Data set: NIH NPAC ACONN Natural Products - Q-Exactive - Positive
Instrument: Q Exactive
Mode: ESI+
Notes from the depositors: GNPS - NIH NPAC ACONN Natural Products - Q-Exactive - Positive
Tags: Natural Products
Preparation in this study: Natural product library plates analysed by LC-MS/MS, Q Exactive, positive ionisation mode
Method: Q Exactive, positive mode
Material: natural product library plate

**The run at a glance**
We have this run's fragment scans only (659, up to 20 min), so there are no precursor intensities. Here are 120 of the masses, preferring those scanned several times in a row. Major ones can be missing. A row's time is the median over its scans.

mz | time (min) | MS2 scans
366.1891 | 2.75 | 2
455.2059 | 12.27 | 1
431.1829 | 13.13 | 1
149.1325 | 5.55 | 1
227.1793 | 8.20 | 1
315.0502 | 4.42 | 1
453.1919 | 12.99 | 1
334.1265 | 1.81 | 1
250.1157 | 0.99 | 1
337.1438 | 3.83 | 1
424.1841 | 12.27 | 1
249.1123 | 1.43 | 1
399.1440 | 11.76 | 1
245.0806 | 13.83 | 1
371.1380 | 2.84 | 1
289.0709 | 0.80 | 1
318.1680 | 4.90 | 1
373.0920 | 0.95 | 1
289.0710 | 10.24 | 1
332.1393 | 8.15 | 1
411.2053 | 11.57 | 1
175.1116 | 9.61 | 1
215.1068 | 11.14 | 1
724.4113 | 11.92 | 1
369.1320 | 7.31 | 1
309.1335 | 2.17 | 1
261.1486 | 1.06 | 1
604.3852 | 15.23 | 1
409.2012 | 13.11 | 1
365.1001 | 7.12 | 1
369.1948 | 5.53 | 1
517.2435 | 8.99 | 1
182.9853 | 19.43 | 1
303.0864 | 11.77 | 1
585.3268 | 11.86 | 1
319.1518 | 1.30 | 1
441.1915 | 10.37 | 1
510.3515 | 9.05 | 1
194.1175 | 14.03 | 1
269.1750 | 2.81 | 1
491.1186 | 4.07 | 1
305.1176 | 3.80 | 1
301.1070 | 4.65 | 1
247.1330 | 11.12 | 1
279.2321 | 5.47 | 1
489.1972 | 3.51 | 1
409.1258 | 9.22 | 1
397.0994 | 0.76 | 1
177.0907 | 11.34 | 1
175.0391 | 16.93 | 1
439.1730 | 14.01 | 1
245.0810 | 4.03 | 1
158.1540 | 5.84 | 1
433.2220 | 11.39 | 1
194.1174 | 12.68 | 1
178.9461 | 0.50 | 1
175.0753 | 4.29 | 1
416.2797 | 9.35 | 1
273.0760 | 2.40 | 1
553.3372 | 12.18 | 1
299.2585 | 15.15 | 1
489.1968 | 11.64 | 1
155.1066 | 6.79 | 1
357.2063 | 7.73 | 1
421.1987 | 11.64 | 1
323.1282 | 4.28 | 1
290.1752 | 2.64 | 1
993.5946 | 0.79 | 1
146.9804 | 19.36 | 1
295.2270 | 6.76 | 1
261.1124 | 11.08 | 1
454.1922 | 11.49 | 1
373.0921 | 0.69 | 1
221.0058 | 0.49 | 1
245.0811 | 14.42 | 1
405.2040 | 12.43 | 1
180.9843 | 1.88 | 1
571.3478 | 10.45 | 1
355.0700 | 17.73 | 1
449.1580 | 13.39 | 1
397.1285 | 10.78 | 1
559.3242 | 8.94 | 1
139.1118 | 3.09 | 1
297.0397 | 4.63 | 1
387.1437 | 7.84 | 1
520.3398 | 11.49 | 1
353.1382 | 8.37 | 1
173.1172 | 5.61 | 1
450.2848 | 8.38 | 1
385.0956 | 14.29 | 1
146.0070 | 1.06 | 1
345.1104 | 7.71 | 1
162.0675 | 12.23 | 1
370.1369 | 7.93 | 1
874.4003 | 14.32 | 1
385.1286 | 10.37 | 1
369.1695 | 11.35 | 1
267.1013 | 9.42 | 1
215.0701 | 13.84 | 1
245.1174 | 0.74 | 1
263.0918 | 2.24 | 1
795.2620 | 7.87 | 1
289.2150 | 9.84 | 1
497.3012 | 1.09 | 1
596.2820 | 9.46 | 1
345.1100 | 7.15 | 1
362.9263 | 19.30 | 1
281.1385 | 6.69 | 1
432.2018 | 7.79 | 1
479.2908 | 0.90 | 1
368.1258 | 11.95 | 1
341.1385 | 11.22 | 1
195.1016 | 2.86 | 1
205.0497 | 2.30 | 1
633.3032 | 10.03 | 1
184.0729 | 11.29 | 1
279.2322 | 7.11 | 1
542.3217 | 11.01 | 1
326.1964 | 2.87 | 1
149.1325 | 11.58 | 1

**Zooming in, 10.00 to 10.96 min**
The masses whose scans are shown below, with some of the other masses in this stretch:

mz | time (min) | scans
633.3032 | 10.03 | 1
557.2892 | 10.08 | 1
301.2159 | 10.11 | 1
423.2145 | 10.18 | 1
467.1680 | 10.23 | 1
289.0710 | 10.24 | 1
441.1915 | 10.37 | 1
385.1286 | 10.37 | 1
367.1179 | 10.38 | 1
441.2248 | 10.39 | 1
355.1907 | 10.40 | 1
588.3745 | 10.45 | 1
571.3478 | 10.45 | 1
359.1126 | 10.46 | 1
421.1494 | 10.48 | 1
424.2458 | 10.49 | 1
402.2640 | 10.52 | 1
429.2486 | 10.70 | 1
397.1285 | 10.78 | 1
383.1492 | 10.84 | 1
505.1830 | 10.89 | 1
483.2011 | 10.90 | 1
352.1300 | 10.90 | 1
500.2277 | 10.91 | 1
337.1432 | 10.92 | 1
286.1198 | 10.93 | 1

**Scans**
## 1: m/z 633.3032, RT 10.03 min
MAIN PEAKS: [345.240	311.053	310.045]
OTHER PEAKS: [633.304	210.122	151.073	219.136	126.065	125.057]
Likely formula C35H46O9 ([M+Na]+, ion C35H46NaO9+). Confidence 0.98.
Structure candidates for C35H46O9 [M+Na]+, most likely first: 0.11 Asperphenalenone M, CC(=CCC1(O)C(=O)c2c(O)cc(C)c3c(O)c(C)c(O)c(c23)C1=O)CCC=C(C)CCC(O)C1(C)CCC(C(C)(C)O)O1 | 0.09 Asperphenalenone E, CC(=CCCC(C)=CCC1(O)C(=O)c2c(O)cc(C)c3c(O)c(C)c(O)c(c23)C1=O)CCC=C(CO)CCC(O)C(C)(C)O | 0.80 not listed
Annotated peaks: 310.045 C15H11NaO6+• | 311.053 C15H12NaO6+ | 345.240 C20H34NaO3+ | 633.304 precursor

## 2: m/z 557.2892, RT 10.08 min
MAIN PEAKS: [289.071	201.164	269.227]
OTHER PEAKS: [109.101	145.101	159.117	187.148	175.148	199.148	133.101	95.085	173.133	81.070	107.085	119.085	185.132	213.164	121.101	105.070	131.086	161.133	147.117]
Ranked ion formulas (unconfirmed): C35H41O6+ 0.56. If C35H41O6+: assigned ions: 289.071 C15H13O6+, 269.227 C20H29+, 213.164 C16H21+, 201.164 C15H21+, 199.148 C15H19+, 187.148 C14H19+, 185.132 C14H17+, 175.148 C13H19+, 173.133 C13H17+, 161.133 C12H17+, 159.117 C12H15+, 147.117 C11H15+, 145.101 C11H13+, 133.101 C10H13+, 131.086 C10H11+, 121.101 C9H13+, 119.085 C9H11+, 109.101 C8H13+, 107.085 C8H11+, 105.070 C8H9+, 95.085 C7H11+, 81.070 C6H9+.

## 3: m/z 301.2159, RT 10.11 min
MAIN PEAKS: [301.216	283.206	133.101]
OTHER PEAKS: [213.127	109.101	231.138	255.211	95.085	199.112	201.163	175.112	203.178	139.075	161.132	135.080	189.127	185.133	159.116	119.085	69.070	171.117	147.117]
Composition C20H29O2+; not identified further. Confidence 1.00.
Annotated peaks: 69.070 C5H9+ | 95.085 C7H11+ | 109.101 C8H13+ | 119.085 C9H11+ | 133.101 C10H13+ | 135.080 C9H11O+ | 139.075 C8H11O2+ | 147.117 C11H15+ | 159.116 C12H15+ | 161.132 C12H17+ | 171.117 C13H15+ | 175.112 C12H15O+ | 185.133 C14H17+ | 189.127 C13H17O+ | 199.112 C14H15O+ | 201.163 C15H21+ | 213.127 C15H17O+ (loss of C5H12O) | 231.138 C15H19O2+ (loss of C5H10) | 255.211 C19H27+ (loss of CH2O2) | 283.206 C20H27O+ (loss of H2O) | 301.216 precursor

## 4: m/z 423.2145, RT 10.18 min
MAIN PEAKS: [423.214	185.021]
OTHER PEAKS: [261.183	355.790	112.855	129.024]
Likely formula C24H32O5 ([M+Na]+, ion C24H32NaO5+). Confidence 0.87. Likely class: Prenol lipids.
Structure candidates for C24H32O5 [M+Na]+, most likely first: 0.35 10'R-karatavicinol, CC(=CCOc1ccc2ccc(=O)oc2c1)CCC=C(C)CCC(O)C(C)(C)O | 0.65 not listed
Annotated peaks: 185.021 C9H6NaO3+ | 261.183 C15H26NaO2+ | 423.214 precursor

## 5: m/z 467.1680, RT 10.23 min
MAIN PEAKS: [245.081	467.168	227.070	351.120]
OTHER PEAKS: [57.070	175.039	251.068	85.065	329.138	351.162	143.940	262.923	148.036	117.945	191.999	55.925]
Composition C24H28NaO8+; not identified further. Confidence 0.98. Likely class: Coumarins and derivatives.
Annotated peaks: 57.070 C4H9+ | 85.065 C5H9O+ | 175.039 C10H7O3+ | 227.070 C14H11O3+ | 245.081 C14H13O4+ | 251.068 C14H12NaO3+ | 329.138 C19H21O5+ | 351.120 C19H20NaO5+ | 467.168 precursor

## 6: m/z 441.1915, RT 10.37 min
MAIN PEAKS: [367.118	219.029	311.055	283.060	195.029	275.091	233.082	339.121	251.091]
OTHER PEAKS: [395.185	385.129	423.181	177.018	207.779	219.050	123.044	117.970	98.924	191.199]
[M+H]+ of C25H28O7; best candidate, uncertain: Kushenol L, CC(C)=CCc1c(O)c(CC=C(C)C)c2c(c1O)C(=O)C(O)C(c1ccc(O)cc1O)O2. Confidence 0.70.
Structure candidates for C25H28O7 [M+H]+, most likely first: 0.70 Kushenol L, CC(C)=CCc1c(O)c(CC=C(C)C)c2c(c1O)C(=O)C(O)C(c1ccc(O)cc1O)O2 | 0.30 not listed
Annotated peaks: 123.044 C7H7O2+ | 177.018 C9H5O4+ | 195.029 C9H7O5+ | 219.029 C11H7O5+ | 219.050 C8H11O7+ | 233.082 C13H13O4+ | 251.091 C13H15O5+ | 275.091 C15H15O5+ | 283.060 C16H11O5+ | 311.055 C17H11O6+ | 367.118 C21H19O6+ (loss of C4H10O) | 385.129 C21H21O7+ (loss of C4H8) | 395.185 C24H27O5+ (loss of CH2O2) | 423.181 C25H27O6+ (loss of H2O)

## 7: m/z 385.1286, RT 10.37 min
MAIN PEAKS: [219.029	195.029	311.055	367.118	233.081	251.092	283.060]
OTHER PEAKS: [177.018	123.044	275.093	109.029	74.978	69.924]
Composition C21H21O7+; not identified further. Confidence 0.98. Likely class: Isoflavonoids.
Annotated peaks: 123.044 C7H7O2+ | 177.018 C9H5O4+ | 195.029 C9H7O5+ | 219.029 C11H7O5+ | 233.081 C13H13O4+ | 251.092 C13H15O5+ | 283.060 C16H11O5+ | 311.055 C17H11O6+ (loss of C4H10O) | 367.118 C21H19O6+ (loss of H2O)

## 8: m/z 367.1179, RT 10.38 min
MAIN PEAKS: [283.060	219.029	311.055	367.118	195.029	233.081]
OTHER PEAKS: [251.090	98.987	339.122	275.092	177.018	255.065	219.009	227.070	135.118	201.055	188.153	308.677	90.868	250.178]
Ion formula probably C21H19O6+. Confidence 0.78.
Annotated peaks: 177.018 C9H5O4+ | 195.029 C9H7O5+ | 219.029 C11H7O5+ | 227.070 C14H11O3+ | 233.081 C13H13O4+ | 251.090 C13H15O5+ | 255.065 C15H11O4+ | 275.092 C15H15O5+ (loss of C6H4O) | 283.060 C16H11O5+ (loss of C5H8O) | 311.055 C17H11O6+ (loss of C4H8) | 339.122 C20H19O5+ (loss of CO) | 367.118 precursor

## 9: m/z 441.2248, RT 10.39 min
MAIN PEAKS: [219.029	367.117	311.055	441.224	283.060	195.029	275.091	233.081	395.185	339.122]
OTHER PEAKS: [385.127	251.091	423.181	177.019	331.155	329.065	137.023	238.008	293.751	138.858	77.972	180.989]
Ion formula probably C24H34NaO6+. This scan alone may not settle the call.

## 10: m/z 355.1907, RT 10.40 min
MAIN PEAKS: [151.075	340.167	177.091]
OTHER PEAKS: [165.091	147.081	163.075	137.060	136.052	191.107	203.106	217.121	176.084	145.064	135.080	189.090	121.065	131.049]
Composition C22H27O4+; not identified further. Confidence 0.99.
Annotated peaks: 137.060 C8H9O2+ | 147.081 C10H11O+ | 151.075 C9H11O2+ | 163.075 C10H11O2+ | 165.091 C10H13O2+ | 177.091 C11H13O2+ | 191.107 C12H15O2+ | 340.167 C21H24O4+•

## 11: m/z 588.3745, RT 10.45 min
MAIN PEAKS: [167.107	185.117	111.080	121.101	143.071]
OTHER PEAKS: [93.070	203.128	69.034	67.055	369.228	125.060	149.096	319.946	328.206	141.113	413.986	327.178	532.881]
Likely formula C30H50O10 ([M+NH4]+, ion C30H54NO10+). Confidence 0.98.
Structure candidates for C30H50O10 [M+NH4]+, most likely first: 0.22 CC(O)CC1CCC(C(C)C(=O)OC(C)CC2CCC(C(C)C(=O)OC(C)CC3CCC(C(C)C(=O)O)O3)O2)O1 (in silico) | 0.78 not listed
Annotated peaks: 67.055 C5H7+ | 69.034 C4H5O+ | 93.070 C7H9+ | 111.080 C7H11O+ | 121.101 C9H13+ | 125.060 C7H9O2+ | 143.071 C7H11O3+ | 149.096 C10H13O+ | 167.107 C10H15O2+ | 185.117 C10H17O3+ | 203.128 C10H19O4+ | 369.228 C20H33O6+

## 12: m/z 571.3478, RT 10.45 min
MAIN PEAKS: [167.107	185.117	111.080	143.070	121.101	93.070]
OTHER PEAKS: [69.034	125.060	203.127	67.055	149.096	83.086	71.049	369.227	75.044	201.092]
Appears at about the same time as scan 11, and together they fit one molecule, C30H50O10, as [M+NH4]+ there and [M+H]+ here. So this ion is probably C30H51O10+.
Annotated peaks: 67.055 C5H7+ | 69.034 C4H5O+ | 93.070 C7H9+ | 111.080 C7H11O+ | 121.101 C9H13+ | 125.060 C7H9O2+ | 143.070 C7H11O3+ | 149.096 C10H13O+ | 167.107 C10H15O2+ | 185.117 C10H17O3+ | 203.127 C10H19O4+

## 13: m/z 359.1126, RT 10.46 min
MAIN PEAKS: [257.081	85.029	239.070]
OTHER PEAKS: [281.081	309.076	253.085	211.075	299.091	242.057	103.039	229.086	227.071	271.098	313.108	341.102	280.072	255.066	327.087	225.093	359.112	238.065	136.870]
Composition C19H19O7+; not identified further. Confidence 0.99.
Annotated peaks: 85.029 C4H5O2+ | 103.039 C4H7O3+ | 211.075 C14H11O2+ | 227.071 C14H11O3+ | 229.086 C14H13O3+ | 239.070 C15H11O3+ | 253.085 C16H13O3+ | 257.081 C15H13O4+ | 281.081 C17H13O4+ (loss of C2H6O3) | 299.091 C17H15O5+ (loss of C2H4O2) | 309.076 C18H13O5+ | 359.112 precursor

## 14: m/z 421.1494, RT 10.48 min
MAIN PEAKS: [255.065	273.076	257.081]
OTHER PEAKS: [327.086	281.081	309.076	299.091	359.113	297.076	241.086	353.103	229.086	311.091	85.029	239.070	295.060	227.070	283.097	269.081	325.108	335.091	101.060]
[M+H]+ of C21H24O9; a weak lead is Chromomycinone, COC(C(=O)C(O)C(C)O)C1Cc2cc3cc(O)c(C)c(O)c3c(O)c2C(=O)C1O or something close to it. Confidence 0.50.
Structure candidates for C21H24O9 [M+H]+, most likely first: 0.32 Chromomycinone, COC(C(=O)C(O)C(C)O)C1Cc2cc3cc(O)c(C)c(O)c3c(O)c2C(=O)C1O | 0.03 Mensacarcin, COc1cccc2c1C(OC)C13OC1(C2=O)C(O)C(C)C(O)(C(=O)C1OC1C)C3O | 0.65 not listed
Annotated peaks: 85.029 C4H5O2+ | 101.060 C5H9O2+ | 227.070 C14H11O3+ | 229.086 C14H13O3+ | 239.070 C15H11O3+ | 241.086 C15H13O3+ | 255.065 C15H11O4+ | 257.081 C15H13O4+ | 269.081 C16H13O4+ | 273.076 C15H13O5+ | 283.097 C17H15O4+ | 299.091 C17H15O5+ | 309.076 C18H13O5+ | 311.091 C18H15O5+ | 325.108 C19H17O5+ | 327.086 C18H15O6+ | 335.091 C20H15O5+ | 353.103 C20H17O6+ | 359.113 C19H19O7+ (loss of C2H6O2)

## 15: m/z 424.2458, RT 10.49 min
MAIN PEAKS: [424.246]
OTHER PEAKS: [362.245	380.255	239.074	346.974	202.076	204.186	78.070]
Ion formula probably C24H35NNaO4+. Confidence 0.72.
Annotated peaks: 362.245 C23H33NNaO+ (loss of CH2O3) | 380.255 C23H35NNaO2+ (loss of CO2) | 424.246 precursor

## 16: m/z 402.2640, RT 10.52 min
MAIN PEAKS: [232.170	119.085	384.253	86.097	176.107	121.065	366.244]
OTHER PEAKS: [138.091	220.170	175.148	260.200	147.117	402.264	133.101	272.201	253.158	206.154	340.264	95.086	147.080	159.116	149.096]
Composition C24H36NO4+; not identified further. Confidence 1.00.
Annotated peaks: 86.097 C5H12N+ | 95.086 C7H11+ | 119.085 C9H11+ | 121.065 C8H9O+ | 133.101 C10H13+ | 138.091 C8H12NO+ | 147.080 C10H11O+ | 147.117 C11H15+ | 149.096 C10H13O+ | 159.116 C12H15+ | 175.148 C13H19+ | 176.107 C11H14NO+ | 206.154 C13H20NO+ | 220.170 C14H22NO+ | 232.170 C15H22NO+ | 253.158 C18H21O+ | 260.200 C17H26NO+ | 272.201 C18H26NO+ | 340.264 C23H34NO+ (loss of CH2O3) | 366.244 C24H32NO2+ (loss of 2 H2O) | 384.253 C24H34NO3+ (loss of H2O) | 402.264 precursor

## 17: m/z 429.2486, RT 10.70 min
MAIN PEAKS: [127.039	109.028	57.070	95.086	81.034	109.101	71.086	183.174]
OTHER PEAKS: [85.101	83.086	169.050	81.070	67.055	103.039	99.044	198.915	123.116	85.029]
Composition C22H37O8+; not identified further. Confidence 0.99.
Annotated peaks: 57.070 C4H9+ | 67.055 C5H7+ | 71.086 C5H11+ | 81.034 C5H5O+ | 81.070 C6H9+ | 83.086 C6H11+ | 85.029 C4H5O2+ | 85.101 C6H13+ | 95.086 C7H11+ | 99.044 C5H7O2+ | 103.039 C4H7O3+ | 109.028 C6H5O2+ | 109.101 C8H13+ | 123.116 C9H15+ | 127.039 C6H7O3+ | 169.050 C8H9O4+ | 183.174 C12H23O+

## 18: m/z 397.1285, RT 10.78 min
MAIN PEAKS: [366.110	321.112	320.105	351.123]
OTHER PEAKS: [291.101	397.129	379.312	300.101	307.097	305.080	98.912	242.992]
Composition C22H21O7+; not identified further. Confidence 0.99. Likely class: Lignan lactones.
Annotated peaks: 291.101 C19H15O3+ | 305.080 C19H13O4+ (loss of C3H8O3) | 307.097 C19H15O4+ (loss of C3H6O3) | 320.105 C20H16O4+• | 321.112 C20H17O4+ (loss of C2H4O3) | 351.123 C21H19O5+ (loss of CH2O2) | 366.110 C21H18O6+• | 397.129 precursor

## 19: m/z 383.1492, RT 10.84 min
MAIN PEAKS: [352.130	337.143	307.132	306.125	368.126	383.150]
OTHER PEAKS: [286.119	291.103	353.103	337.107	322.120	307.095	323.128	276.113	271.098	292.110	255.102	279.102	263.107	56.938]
Composition C22H23O6+; not identified further. Confidence 0.99.
Annotated peaks: 255.102 C16H15O3+ | 263.107 C18H15O2+ | 279.102 C18H15O3+ | 291.103 C19H15O3+ (loss of C3H8O3) | 306.125 C20H18O3+• | 307.132 C20H19O3+ (loss of C2H4O3) | 322.120 C20H18O4+• | 323.128 C20H19O4+ (loss of C2H4O2) | 337.107 C20H17O5+ (loss of C2H6O) | 337.143 C21H21O4+ (loss of CH2O2) | 352.130 C21H20O5+• | 353.103 C20H17O6+ (loss of C2H6) | 368.126 C21H20O6+• | 383.150 precursor

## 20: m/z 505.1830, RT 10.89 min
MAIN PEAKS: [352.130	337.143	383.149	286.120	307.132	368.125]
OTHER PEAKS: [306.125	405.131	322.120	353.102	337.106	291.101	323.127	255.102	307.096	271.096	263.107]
Ion formula probably C27H30NaO8+. Confidence 0.51.
Structure candidates for C27H30O8 [M+Na]+, most likely first: 0.39 CC=C(C)C(=O)OC1c2cc(OC)c(OC)cc2-c2c(ccc(OC)c2OC)CC2C(=O)OCC21 | 0.61 not listed
Annotated peaks: 255.102 C16H15O3+ | 286.120 C17H18O4+• | 291.101 C19H15O3+ | 306.125 C20H18O3+• | 307.132 C20H19O3+ | 323.127 C20H19O4+ | 337.106 C20H17O5+ | 337.143 C21H21O4+ | 352.130 C21H20O5+• | 353.102 C20H17O6+ | 368.125 C21H20O6+• | 383.149 C22H23O6+ | 405.131 C22H22NaO6+

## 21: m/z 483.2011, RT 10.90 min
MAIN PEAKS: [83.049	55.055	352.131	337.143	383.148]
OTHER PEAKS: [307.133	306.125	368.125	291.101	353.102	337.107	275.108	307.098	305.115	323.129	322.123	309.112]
Composition C27H31O8+; not identified further. Another ion of the same compound would help confirm this. Confidence 0.96.
Annotated peaks: 55.055 C4H7+ | 83.049 C5H7O+ | 291.101 C19H15O3+ | 306.125 C20H18O3+• | 307.133 C20H19O3+ | 337.107 C20H17O5+ | 337.143 C21H21O4+ | 352.131 C21H20O5+• | 353.102 C20H17O6+ | 368.125 C21H20O6+• | 383.148 C22H23O6+

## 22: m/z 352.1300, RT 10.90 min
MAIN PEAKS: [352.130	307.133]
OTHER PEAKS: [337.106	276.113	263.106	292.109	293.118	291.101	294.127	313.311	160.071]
Ranked ion formulas (unconfirmed): C14H23N3NaO4S+ 0.12.

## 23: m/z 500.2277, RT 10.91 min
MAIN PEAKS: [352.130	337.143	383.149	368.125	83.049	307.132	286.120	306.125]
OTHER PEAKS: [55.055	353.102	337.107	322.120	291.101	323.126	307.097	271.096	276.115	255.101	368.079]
Likely formula C27H30O8 ([M+NH4]+, ion C27H34NO8+). Confidence 0.96.
Structure candidates for C27H30O8 [M+NH4]+, most likely first: 0.45 CC=C(C)C(=O)OC1c2cc(OC)c(OC)cc2-c2c(ccc(OC)c2OC)CC2C(=O)OCC21 | 0.55 not listed
Annotated peaks: 55.055 C4H7+ | 83.049 C5H7O+ | 271.096 C16H15O4+ | 286.120 C17H18O4+• | 291.101 C19H15O3+ | 306.125 C20H18O3+• | 307.097 C19H15O4+ | 307.132 C20H19O3+ | 337.107 C20H17O5+ | 337.143 C21H21O4+ | 352.130 C21H20O5+• | 353.102 C20H17O6+ | 368.125 C21H20O6+• | 383.149 C22H23O6+

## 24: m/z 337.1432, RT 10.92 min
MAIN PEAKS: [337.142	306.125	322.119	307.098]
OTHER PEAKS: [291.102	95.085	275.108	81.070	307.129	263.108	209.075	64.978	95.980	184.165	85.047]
Ion formula probably C21H21O4+. Confidence 0.84.
Annotated peaks: 81.070 C6H9+ | 95.085 C7H11+ | 291.102 C19H15O3+ (loss of C2H6O) | 306.125 C20H18O3+• | 322.119 C20H18O4+• | 337.142 precursor

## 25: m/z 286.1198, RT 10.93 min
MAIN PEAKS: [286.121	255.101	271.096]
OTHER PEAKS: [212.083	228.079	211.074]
Ranked ion formulas (unconfirmed): C13H21NO4P+ 0.19.

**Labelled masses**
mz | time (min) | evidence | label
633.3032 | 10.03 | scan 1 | probably C35H46O9 [M+Na]+
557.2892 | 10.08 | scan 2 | unknown
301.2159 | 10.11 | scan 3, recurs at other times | C20H29O2+ (perhaps background, or a peak's tail)
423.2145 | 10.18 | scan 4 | probably C24H32O5 [M+Na]+
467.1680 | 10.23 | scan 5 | C24H28NaO8+
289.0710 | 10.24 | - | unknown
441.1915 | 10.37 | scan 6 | tentatively Kushenol L, C25H28O7 [M+H]+
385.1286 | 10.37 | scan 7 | C21H21O7+
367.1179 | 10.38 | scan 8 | tentatively C21H19O6+
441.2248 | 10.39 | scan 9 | tentatively C24H34NaO6+
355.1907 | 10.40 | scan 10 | C22H27O4+
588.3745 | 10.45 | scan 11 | probably C30H50O10 [M+NH4]+
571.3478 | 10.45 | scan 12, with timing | probably [M+H]+ of the molecule that gives 588.3745 (C30H50O10)
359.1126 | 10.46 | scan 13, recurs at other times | C19H19O7+ (perhaps background, or a peak's tail)
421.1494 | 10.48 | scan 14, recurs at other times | tentatively Chromomycinone or an isomer, C21H24O9 [M+H]+ (perhaps background, or a peak's tail)
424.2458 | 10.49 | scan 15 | tentatively C24H35NNaO4+
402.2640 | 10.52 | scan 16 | C24H36NO4+
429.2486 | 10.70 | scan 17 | C22H37O8+
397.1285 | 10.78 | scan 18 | C22H21O7+
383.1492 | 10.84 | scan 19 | C22H23O6+
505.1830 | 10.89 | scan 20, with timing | probably [M+Na]+ of the molecule that gives 500.2277 (C27H30O8)
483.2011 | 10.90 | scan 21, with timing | probably [M+H]+ of the molecule that gives 500.2277 (C27H30O8)
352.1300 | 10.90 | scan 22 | unknown
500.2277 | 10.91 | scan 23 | probably C27H30O8 [M+NH4]+
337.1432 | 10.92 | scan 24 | tentatively C21H21O4+
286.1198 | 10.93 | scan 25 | unknown

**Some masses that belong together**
- At 10.45 min, 2 masses probably come from one molecule, C30H50O10: 588.3745 [M+NH4]+ and 571.3478 [M+H]+.
- At 10.91 min, 3 masses probably come from one molecule, C27H30O8: 500.2277 [M+NH4]+, 483.2011 [M+H]+ and 505.1830 [M+Na]+.